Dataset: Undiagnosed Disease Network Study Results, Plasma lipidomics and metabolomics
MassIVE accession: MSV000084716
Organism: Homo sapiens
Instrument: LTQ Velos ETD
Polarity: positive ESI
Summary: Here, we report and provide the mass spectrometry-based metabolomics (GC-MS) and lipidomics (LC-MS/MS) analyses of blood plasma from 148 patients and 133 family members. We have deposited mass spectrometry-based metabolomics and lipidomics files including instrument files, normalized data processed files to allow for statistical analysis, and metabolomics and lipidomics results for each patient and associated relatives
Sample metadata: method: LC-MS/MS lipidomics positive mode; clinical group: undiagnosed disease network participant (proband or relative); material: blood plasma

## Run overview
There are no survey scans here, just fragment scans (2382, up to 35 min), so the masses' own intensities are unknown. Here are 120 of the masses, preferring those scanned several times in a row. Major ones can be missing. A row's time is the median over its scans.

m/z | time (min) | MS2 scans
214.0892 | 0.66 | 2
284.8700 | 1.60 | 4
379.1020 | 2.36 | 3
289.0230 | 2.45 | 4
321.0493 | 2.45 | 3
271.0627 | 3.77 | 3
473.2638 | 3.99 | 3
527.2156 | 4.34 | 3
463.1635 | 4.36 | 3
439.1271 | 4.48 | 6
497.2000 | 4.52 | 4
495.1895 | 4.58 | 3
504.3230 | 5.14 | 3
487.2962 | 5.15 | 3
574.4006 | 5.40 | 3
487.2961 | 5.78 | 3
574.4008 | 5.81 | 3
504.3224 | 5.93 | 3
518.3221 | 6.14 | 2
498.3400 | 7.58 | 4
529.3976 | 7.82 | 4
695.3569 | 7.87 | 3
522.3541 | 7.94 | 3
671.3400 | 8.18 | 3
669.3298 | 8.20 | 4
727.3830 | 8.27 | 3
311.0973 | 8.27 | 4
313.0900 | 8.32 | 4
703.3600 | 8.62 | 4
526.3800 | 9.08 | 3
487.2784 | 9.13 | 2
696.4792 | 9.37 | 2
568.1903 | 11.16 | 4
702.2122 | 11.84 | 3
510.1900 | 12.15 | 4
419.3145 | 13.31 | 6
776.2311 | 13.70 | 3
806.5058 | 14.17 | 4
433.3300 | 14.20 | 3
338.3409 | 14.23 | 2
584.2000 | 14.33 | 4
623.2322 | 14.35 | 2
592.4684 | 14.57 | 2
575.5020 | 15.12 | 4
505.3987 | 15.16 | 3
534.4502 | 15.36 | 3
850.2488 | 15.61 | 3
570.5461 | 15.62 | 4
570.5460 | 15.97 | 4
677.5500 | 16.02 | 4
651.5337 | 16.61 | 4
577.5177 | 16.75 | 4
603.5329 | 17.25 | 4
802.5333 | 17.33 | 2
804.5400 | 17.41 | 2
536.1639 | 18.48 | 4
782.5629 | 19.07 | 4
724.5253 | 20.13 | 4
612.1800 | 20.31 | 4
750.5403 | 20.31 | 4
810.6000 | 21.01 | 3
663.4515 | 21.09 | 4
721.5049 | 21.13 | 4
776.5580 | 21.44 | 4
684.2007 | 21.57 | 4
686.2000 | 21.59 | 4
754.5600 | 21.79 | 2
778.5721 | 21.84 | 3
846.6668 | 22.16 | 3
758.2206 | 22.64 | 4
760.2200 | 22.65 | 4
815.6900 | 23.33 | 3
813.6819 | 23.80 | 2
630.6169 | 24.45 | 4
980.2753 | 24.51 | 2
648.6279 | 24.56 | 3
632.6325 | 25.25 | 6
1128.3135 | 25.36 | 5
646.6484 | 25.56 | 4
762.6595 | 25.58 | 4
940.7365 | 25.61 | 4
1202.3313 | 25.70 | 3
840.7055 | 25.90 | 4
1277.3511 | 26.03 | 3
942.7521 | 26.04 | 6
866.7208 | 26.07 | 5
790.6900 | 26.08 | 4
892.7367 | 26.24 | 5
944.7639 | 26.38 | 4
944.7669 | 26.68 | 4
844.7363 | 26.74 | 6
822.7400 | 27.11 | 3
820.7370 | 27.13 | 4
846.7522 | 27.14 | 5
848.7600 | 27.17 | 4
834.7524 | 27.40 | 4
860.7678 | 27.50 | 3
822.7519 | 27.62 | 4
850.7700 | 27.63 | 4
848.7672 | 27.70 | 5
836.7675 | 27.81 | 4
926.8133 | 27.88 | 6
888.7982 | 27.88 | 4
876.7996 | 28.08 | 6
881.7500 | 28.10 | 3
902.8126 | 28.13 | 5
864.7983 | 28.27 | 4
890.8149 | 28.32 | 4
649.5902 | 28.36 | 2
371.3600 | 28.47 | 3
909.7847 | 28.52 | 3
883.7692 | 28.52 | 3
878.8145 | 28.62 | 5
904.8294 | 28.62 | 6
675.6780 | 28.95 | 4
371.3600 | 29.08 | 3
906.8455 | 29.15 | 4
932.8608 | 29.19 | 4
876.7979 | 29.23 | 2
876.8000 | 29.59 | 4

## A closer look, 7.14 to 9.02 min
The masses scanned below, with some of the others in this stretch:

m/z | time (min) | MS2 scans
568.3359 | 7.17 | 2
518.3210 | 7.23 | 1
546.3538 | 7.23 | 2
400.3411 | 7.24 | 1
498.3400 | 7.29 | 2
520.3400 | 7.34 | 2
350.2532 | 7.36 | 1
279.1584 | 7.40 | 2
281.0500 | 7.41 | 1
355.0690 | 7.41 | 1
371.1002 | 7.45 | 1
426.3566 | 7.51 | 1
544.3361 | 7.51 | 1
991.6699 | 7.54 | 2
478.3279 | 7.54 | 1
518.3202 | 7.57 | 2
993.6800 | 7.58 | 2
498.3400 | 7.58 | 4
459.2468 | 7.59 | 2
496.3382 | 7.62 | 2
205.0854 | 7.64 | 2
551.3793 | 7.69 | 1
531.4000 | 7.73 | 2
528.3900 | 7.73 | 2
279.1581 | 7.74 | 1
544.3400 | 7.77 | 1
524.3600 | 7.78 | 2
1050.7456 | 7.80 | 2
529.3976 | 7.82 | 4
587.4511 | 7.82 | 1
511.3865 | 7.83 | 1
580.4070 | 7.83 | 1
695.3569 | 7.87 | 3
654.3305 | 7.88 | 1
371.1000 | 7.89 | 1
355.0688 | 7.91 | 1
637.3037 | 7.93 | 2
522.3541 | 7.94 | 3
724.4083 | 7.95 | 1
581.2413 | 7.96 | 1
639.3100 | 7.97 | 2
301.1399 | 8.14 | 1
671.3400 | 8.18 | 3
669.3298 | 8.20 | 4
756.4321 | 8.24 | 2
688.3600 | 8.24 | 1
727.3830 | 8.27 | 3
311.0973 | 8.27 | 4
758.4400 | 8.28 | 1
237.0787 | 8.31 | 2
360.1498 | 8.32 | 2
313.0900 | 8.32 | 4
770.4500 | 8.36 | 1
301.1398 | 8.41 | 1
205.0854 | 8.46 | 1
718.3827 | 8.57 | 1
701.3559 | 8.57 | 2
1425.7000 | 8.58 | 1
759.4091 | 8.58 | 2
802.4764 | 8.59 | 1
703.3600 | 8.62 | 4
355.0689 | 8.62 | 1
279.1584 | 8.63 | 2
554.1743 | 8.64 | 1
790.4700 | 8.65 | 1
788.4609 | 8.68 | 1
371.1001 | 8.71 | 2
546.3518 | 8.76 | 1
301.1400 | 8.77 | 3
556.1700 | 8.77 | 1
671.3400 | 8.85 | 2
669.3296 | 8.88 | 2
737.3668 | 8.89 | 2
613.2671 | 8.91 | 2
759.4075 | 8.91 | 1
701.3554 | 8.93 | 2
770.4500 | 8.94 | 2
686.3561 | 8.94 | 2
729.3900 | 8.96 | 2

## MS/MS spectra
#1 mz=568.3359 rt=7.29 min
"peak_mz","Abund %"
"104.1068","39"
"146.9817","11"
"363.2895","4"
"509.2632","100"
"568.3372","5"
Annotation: Ion C28H52NNaO7P+, likely [M+Na]+ of C28H52NO7P; structure open. Class: Glycerophospholipids.
Annotated peaks:
  104.1068 C5H14NO+
  146.9817 C2H5NaO4P+
  363.2895 C23H39O3+
  509.2632 C25H43NaO7P+ (C3H9N lost)
  568.3372 precursor

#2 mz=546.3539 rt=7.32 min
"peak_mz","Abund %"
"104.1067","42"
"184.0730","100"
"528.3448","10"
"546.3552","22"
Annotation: Elutes with scan 1, and the two masses fit one molecule, C28H52NO7P, as [M+Na]+ there and [M+H]+ here. Level 3: LPC 20:3 | C28H52NO7P | [M+H]+.
Annotated peaks:
  104.1067 C5H14NO+
  184.0730 C5H15NO4P+
  528.3448 C28H51NO6P+ (H2O lost)
  546.3552 precursor

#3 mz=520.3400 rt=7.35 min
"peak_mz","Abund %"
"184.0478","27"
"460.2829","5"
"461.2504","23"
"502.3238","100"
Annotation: Ion formula probably C33H46NO4+.

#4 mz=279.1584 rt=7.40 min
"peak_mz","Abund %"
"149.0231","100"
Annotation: [M+H]+ of C16H22O4; a weak lead is Dibutyl phthalate, CCCCOC(=O)c1ccccc1C(=O)OCCCC or something close to it. Class: Benzene and substituted derivatives.
Annotated peaks:
  149.0231 C8H5O3+ (C8H18O lost)

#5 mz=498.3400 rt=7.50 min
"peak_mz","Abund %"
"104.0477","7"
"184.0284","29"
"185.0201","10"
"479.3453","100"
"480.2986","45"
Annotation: Ion formula probably C27H48NO7+. A better scan would help confirm this. Some main peaks are unassigned, so the spectrum may be mixed.

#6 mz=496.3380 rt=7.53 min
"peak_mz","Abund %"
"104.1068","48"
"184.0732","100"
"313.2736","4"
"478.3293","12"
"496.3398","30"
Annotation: LPC 16:0, C24H50NO7P, [M+H]+; lysophosphatidylcholine by its class-specific fragments.
Annotated peaks:
  104.1068 C5H14NO+
  184.0732 C5H15NO4P+
  313.2736 C19H37O3+ (C5H14NO4P lost)
  478.3293 C24H49NO6P+ (H2O lost)
  496.3398 precursor

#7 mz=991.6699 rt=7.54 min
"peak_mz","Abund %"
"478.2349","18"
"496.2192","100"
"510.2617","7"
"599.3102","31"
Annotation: Elutes with scan 6, and together they fit one molecule, C24H50NO7P, as [M+H]+ there and [2M+H]+ here. That would make the ion C48H101N2O14P2+.

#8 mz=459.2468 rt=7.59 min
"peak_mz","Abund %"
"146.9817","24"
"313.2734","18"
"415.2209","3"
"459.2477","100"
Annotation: [M+Na]+ of C21H41O7P; a weak lead is C=COP(=O)(O)OCC(O)COC(=O)CCCCCCCCCCCCCCC or something close to it. Class: Glycerophospholipids.
Chance of each structure for C21H41O7P [M+Na]+:
  C=COP(=O)(O)OCC(O)COC(=O)CCCCCCCCCCCCCCC: 0.25
  CCCCCCCCCCCCCCCC(=O)OCC(O)COP1(=O)OCCO1 (in silico): 0.10
  none of these: 0.65
Annotated peaks:
  146.9817 C2H5NaO4P+
  313.2734 C19H37O3+ (C2H4NaO4P lost)
  415.2209 C19H37NaO6P+ (C2H4O lost)
  459.2477 precursor

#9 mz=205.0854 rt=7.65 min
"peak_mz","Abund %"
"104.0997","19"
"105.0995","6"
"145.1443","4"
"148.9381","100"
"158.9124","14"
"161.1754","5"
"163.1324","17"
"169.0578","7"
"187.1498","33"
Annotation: Ion formula probably C12H13O3+. A better scan would help confirm this. Some main peaks are unassigned, so the spectrum may be mixed.

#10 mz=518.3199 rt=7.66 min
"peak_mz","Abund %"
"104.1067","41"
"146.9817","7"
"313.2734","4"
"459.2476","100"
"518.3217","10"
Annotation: Elutes with scan 6, and the two masses fit one molecule, C24H50NO7P, as [M+H]+ there and [M+Na]+ here. Likely the lipid LPC 16:0 (C24H50NO7P, [M+Na]+).
Annotated peaks:
  104.1067 C5H14NO+
  146.9817 C2H5NaO4P+
  313.2734 C19H37O3+
  459.2476 C21H41NaO7P+ (C3H9N lost)
  518.3217 precursor

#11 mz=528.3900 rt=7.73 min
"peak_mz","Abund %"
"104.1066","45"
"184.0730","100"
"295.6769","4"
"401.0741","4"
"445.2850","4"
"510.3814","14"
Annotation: Precursor loses H2O to 510.3814. Low-mass fragments fit 104.1066 C5H14NO+.

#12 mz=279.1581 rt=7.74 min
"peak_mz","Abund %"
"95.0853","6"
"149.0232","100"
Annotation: [M+H]+ of C16H22O4; a weak lead is Dibutyl phthalate, CCCCOC(=O)c1ccccc1C(=O)OCCCC or something close to it. Class: Benzene and substituted derivatives.
Annotated peaks:
  95.0853 C7H11+ (C9H12O4 lost)
  149.0232 C8H5O3+ (C8H18O lost)

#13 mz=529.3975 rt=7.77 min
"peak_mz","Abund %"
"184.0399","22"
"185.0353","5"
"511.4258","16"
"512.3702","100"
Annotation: Ion formula probably C32H53N2O4+. A better scan would help confirm this.

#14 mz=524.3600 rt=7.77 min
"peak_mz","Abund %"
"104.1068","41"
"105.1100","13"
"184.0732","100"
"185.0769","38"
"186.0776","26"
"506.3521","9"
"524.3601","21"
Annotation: Composition C26H53NO7P+; not identified further. Class: Glycerophospholipids. What was isolated is the M+2 isotope of that ion.

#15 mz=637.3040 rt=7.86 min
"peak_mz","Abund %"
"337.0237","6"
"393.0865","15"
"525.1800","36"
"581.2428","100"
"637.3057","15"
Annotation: Ion formula probably C33H51O8P2+. Another ion of the same compound would help confirm this.
Annotated peaks:
  337.0237 C11H15O8P2+
  393.0865 C15H23O8P2+
  525.1800 C25H35O8P2+ (C8H16 lost)
  581.2428 C29H43O8P2+ (C4H8 lost)
  637.3057 precursor

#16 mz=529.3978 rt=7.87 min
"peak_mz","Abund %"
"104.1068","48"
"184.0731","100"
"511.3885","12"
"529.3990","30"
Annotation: Precursor loses H2O to 511.3885. Tentative formulas, best first: C32H53N2O4+ 0.84; C25H58N2O7P+ 0.15. Top candidate: [M+H]+ of C32H52N2O4. Under C32H53N2O4+: assigned product ions: 511.3885 C32H51N2O3+, 104.1068 C5H14NO+.

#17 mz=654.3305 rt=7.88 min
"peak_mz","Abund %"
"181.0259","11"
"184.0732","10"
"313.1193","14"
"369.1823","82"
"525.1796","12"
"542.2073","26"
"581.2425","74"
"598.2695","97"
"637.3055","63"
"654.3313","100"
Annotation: Ion formula probably C33H54NO8P2+. A better scan would help confirm this.
Annotated peaks:
  181.0259 C5H10O5P+
  184.0732 C5H15NO4P+
  313.1193 C15H22O5P+
  369.1823 C19H30O5P+
  525.1796 C25H35O8P2+ (C8H19N lost)
  542.2073 C25H38NO8P2+ (C8H16 lost)
  581.2425 C29H43O8P2+ (C4H11N lost)
  598.2695 C29H46NO8P2+ (C4H8 lost)
  637.3055 C33H51O8P2+ (NH3 lost)
  654.3313 precursor

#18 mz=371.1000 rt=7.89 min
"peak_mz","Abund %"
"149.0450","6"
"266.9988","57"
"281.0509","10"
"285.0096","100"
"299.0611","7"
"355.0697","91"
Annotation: Likely siloxane background ion. A better scan would help confirm this.

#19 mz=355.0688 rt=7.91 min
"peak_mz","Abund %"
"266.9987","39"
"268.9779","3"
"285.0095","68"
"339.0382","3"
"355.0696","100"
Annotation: Likely siloxane background ion.

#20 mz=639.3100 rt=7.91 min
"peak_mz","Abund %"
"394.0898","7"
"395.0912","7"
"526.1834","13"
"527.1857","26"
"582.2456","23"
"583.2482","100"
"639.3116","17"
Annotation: Precursor loses C4H8 to 583.2482. Tentative formulas, best first: C31H47N2O12+ 0.17.

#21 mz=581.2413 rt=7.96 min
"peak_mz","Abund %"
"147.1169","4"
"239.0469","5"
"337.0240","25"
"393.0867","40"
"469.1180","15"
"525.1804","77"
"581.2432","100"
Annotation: Precursor loses C4H8 to 525.1804. Low-mass fragments fit 147.1169 C11H15+. Tentative formulas, best first: C29H43O8P2+ 0.16.

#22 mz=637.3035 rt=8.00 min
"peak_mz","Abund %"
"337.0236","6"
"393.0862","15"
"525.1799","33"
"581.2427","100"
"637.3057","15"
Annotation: Ion formula probably C33H51O8P2+. Another ion of the same compound would help confirm this.
Annotated peaks:
  337.0236 C11H15O8P2+
  393.0862 C15H23O8P2+
  525.1799 C25H35O8P2+ (C8H16 lost)
  581.2427 C29H43O8P2+ (C4H8 lost)
  637.3057 precursor

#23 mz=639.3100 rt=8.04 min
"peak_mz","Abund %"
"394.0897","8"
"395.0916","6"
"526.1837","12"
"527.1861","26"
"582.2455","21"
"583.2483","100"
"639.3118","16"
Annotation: Precursor loses C4H8 to 583.2483. Tentative formulas, best first: C31H47N2O12+ 0.14.

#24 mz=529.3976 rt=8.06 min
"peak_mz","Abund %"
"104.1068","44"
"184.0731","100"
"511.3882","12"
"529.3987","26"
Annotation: Precursor loses H2O to 511.3882. Low-mass fragments fit 104.1068 C5H14NO+. Tentative formulas, best first: C25H58N2O7P+ 0.19.

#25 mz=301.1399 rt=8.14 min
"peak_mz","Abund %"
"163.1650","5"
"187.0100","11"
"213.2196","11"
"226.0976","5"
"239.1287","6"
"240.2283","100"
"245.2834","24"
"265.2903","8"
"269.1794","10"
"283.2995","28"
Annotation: Composition C16H22NaO4+; not identified further. Another ion of the same compound would help confirm this.

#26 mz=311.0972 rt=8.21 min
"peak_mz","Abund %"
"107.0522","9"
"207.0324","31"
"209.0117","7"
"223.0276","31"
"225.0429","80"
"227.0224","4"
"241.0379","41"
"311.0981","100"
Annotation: Likely siloxane background ion.

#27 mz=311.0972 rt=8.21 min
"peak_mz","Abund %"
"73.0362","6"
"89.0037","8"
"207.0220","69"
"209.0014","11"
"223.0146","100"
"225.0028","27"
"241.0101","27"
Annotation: Likely siloxane background ion. A better scan would help confirm this.

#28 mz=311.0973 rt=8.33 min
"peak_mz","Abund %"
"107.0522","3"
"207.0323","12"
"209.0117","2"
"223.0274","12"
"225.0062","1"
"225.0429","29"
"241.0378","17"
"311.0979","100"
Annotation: Likely siloxane background ion.

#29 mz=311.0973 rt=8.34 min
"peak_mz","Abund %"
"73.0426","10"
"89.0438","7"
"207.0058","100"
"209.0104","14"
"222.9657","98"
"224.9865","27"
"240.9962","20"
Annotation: Likely siloxane background ion. A better scan would help confirm this.

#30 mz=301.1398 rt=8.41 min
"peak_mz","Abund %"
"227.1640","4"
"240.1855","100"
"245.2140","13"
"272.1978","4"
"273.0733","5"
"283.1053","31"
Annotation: Ion formula probably C16H22NaO4+. A better scan would help confirm this.

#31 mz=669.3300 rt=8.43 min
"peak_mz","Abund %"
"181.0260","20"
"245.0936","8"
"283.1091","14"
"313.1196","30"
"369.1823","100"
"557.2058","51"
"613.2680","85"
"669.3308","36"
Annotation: Precursor loses C4H8 to 613.2680. Tentative formulas, best first: C34H55O9P2+ 0.19.

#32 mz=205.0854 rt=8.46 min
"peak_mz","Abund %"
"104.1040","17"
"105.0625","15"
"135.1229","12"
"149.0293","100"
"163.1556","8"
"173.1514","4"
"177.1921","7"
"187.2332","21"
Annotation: Ion formula probably C12H13O3+. A better scan would help confirm this. Some main peaks are unassigned, so the spectrum may be mixed.

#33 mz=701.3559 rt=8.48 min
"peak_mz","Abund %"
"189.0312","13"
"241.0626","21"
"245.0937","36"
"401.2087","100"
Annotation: Ion formula probably C35H59O10P2+.
Annotated peaks:
  189.0312 C7H10O4P+
  241.0626 C11H14O4P+
  245.0937 C11H18O4P+
  401.2087 C20H34O6P+

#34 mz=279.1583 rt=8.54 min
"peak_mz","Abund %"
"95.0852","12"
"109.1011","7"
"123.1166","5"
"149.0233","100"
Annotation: [M+H]+ of C16H22O4; a weak lead is Dibutyl phthalate, CCCCOC(=O)c1ccccc1C(=O)OCCCC or something close to it.
Annotated peaks:
  95.0852 C7H11+ (C9H12O4 lost)
  109.1011 C8H13+ (C8H10O4 lost)
  123.1166 C9H15+ (C7H8O4 lost)
  149.0233 C8H5O3+ (C8H18O lost)

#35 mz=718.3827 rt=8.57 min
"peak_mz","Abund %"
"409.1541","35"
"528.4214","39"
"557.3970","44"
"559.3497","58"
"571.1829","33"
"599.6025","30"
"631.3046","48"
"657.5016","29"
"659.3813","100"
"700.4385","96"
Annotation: Ion formula probably C35H62NO10P2+. Another ion of the same compound would help confirm this.

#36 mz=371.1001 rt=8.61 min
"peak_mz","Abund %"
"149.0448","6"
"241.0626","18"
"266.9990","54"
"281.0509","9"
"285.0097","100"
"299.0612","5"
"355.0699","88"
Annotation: Likely siloxane background ion. A better scan would help confirm this.

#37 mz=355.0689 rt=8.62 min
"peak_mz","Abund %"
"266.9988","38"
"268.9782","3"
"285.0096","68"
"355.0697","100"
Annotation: Likely siloxane background ion.

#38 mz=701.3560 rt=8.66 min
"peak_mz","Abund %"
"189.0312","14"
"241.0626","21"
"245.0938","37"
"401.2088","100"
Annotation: Ion formula probably C35H59O10P2+.
Annotated peaks:
  189.0312 C7H10O4P+
  241.0626 C11H14O4P+
  245.0938 C11H18O4P+
  401.2088 C20H34O6P+

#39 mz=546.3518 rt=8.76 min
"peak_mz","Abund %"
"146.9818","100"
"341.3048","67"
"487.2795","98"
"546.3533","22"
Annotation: Likely the lipid LPC 18:0 (C26H54NO7P, [M+Na]+).
Annotated peaks:
  146.9818 C2H5NaO4P+
  341.3048 C21H41O3+
  487.2795 C23H45NaO7P+ (C3H9N lost)
  546.3533 precursor

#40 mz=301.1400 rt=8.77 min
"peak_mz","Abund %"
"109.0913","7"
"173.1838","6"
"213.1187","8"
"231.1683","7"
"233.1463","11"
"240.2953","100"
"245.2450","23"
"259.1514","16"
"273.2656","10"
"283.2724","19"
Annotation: Composition C16H22NaO4+; not identified further. A better scan would help confirm this.

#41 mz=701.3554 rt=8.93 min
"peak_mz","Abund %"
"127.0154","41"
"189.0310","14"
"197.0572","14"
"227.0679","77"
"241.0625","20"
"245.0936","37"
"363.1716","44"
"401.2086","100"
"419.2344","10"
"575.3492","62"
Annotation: Ion formula probably C35H59O10P2+.
Annotated peaks:
  127.0154 C2H8O4P+
  189.0310 C7H10O4P+
  197.0572 C6H14O5P+
  227.0679 C7H16O6P+
  241.0625 C11H14O4P+
  245.0936 C11H18O4P+
  363.1716 C20H28O4P+
  401.2086 C20H34O6P+
  419.2344 C24H36O4P+
  575.3492 C33H52O6P+ (C2H7O4P lost)

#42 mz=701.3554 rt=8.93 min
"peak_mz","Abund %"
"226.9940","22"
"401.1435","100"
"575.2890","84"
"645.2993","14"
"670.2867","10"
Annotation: Ion formula probably C35H59O10P2+. A better scan would help confirm this.

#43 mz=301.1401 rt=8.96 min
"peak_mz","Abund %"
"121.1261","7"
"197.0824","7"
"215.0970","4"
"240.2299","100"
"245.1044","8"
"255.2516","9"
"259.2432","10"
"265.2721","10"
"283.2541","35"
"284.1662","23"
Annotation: Ion formula probably C16H22NaO4+. A better scan would help confirm this.

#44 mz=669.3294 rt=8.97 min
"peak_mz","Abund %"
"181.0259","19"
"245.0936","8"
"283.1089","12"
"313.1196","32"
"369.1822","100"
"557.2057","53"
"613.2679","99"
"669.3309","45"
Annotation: Precursor loses C4H8 to 613.2679. Tentative formulas, best first: C41H46N2NaO5+ 0.13.

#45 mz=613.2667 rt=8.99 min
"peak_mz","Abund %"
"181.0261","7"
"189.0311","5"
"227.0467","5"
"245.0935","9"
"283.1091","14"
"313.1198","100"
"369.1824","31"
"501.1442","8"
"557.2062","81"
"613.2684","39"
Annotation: Precursor loses C4H8 to 557.2062. Tentative formulas, best first: C30H47O9P2+ 0.18.

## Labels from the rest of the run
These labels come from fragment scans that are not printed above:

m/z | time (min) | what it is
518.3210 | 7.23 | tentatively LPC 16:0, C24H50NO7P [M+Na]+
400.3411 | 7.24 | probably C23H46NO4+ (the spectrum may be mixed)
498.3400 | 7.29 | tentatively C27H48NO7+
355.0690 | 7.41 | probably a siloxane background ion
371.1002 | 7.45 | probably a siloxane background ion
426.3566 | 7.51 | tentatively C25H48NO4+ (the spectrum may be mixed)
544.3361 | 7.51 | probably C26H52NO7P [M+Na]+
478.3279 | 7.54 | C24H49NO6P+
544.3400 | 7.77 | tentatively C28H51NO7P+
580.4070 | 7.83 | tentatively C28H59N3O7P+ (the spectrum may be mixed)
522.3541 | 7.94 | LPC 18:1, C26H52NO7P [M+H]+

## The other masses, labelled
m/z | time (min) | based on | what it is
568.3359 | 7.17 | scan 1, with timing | probably [M+Na]+ of the molecule that gives 546.3538 (LPC 20:3)
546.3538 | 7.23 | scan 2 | LPC 20:3, C28H52NO7P [M+H]+
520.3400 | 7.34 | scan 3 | tentatively C33H46NO4+
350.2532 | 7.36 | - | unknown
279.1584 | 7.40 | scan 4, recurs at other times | tentatively Dibutyl phthalate or an isomer, C16H22O4 [M+H]+, usually a lab contaminant (perhaps background, or a peak's tail)
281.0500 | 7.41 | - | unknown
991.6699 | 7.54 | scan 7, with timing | probably [2M+H]+ of the molecule that gives 496.3382 (LPC 16:0)
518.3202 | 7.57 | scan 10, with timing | probably [M+Na]+ of the molecule that gives 496.3382 (LPC 16:0)
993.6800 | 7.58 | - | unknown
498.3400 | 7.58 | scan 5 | tentatively C27H48NO7+ (the spectrum may be mixed)
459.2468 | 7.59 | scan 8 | tentatively C=COP(=O)(O)OCC(O)COC(=O)CCCCCCCCCCCCCCC or an isomer, C21H41O7P [M+Na]+
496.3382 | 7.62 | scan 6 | LPC 16:0, C24H50NO7P [M+H]+
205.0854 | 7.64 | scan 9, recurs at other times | tentatively C12H13O3+ (the spectrum may be mixed) (perhaps background, or a peak's tail)
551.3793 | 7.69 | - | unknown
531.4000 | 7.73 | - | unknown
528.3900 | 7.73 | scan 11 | unknown
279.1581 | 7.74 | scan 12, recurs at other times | tentatively Dibutyl phthalate or an isomer, C16H22O4 [M+H]+, usually a lab contaminant (perhaps background, or a peak's tail)
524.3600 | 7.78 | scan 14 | perhaps an isotope peak of C26H53NO7P+
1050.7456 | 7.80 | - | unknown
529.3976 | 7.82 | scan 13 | tentatively C32H53N2O4+
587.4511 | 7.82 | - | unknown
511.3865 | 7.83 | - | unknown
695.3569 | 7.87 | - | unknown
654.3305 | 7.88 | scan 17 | tentatively C33H54NO8P2+
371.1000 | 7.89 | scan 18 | probably a siloxane background ion
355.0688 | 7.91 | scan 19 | probably a siloxane background ion
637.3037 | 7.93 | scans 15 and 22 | tentatively C33H51O8P2+
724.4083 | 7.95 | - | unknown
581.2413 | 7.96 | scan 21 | unknown
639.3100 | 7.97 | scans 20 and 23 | unknown
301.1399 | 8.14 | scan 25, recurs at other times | probably C16H22NaO4+ (perhaps background, or a peak's tail)
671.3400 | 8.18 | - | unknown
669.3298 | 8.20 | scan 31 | unknown
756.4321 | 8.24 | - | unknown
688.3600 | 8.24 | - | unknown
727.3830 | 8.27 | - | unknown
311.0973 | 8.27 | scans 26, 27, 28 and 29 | probably a siloxane background ion
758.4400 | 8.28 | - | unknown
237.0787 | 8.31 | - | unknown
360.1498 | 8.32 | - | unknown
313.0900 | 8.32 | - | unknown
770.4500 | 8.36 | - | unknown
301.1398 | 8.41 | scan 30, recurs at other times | tentatively C16H22NaO4+ (perhaps background, or a peak's tail)
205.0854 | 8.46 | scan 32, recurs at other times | tentatively C12H13O3+ (the spectrum may be mixed) (perhaps background, or a peak's tail)
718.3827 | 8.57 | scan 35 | tentatively C35H62NO10P2+
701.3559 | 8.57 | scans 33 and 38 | tentatively C35H59O10P2+
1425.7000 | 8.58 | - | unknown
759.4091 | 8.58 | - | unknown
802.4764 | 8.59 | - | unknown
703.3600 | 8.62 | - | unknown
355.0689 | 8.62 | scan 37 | probably a siloxane background ion
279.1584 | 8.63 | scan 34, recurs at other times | tentatively Dibutyl phthalate or an isomer, C16H22O4 [M+H]+, usually a lab contaminant (perhaps background, or a peak's tail)
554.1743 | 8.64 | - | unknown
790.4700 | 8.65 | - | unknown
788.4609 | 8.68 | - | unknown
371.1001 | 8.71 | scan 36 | probably a siloxane background ion
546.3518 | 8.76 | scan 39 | likely LPC 18:0, C26H54NO7P [M+Na]+
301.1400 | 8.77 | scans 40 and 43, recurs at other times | probably C16H22NaO4+ (perhaps background, or a peak's tail)
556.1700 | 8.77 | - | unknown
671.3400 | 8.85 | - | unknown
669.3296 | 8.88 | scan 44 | unknown
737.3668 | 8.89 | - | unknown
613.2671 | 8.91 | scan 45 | unknown
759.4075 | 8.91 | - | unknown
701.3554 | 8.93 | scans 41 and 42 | tentatively C35H59O10P2+
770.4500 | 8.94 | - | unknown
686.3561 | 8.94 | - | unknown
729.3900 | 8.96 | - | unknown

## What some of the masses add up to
- At 7.23 min, 2 masses probably come from one molecule, LPC 20:3 (C28H52NO7P): 546.3538 [M+H]+ and 568.3359 [M+Na]+.
- At 7.62 min, 3 masses probably come from one molecule, LPC 16:0 (C24H50NO7P): 496.3382 [M+H]+, 518.3202 [M+Na]+ and 991.6699 [2M+H]+.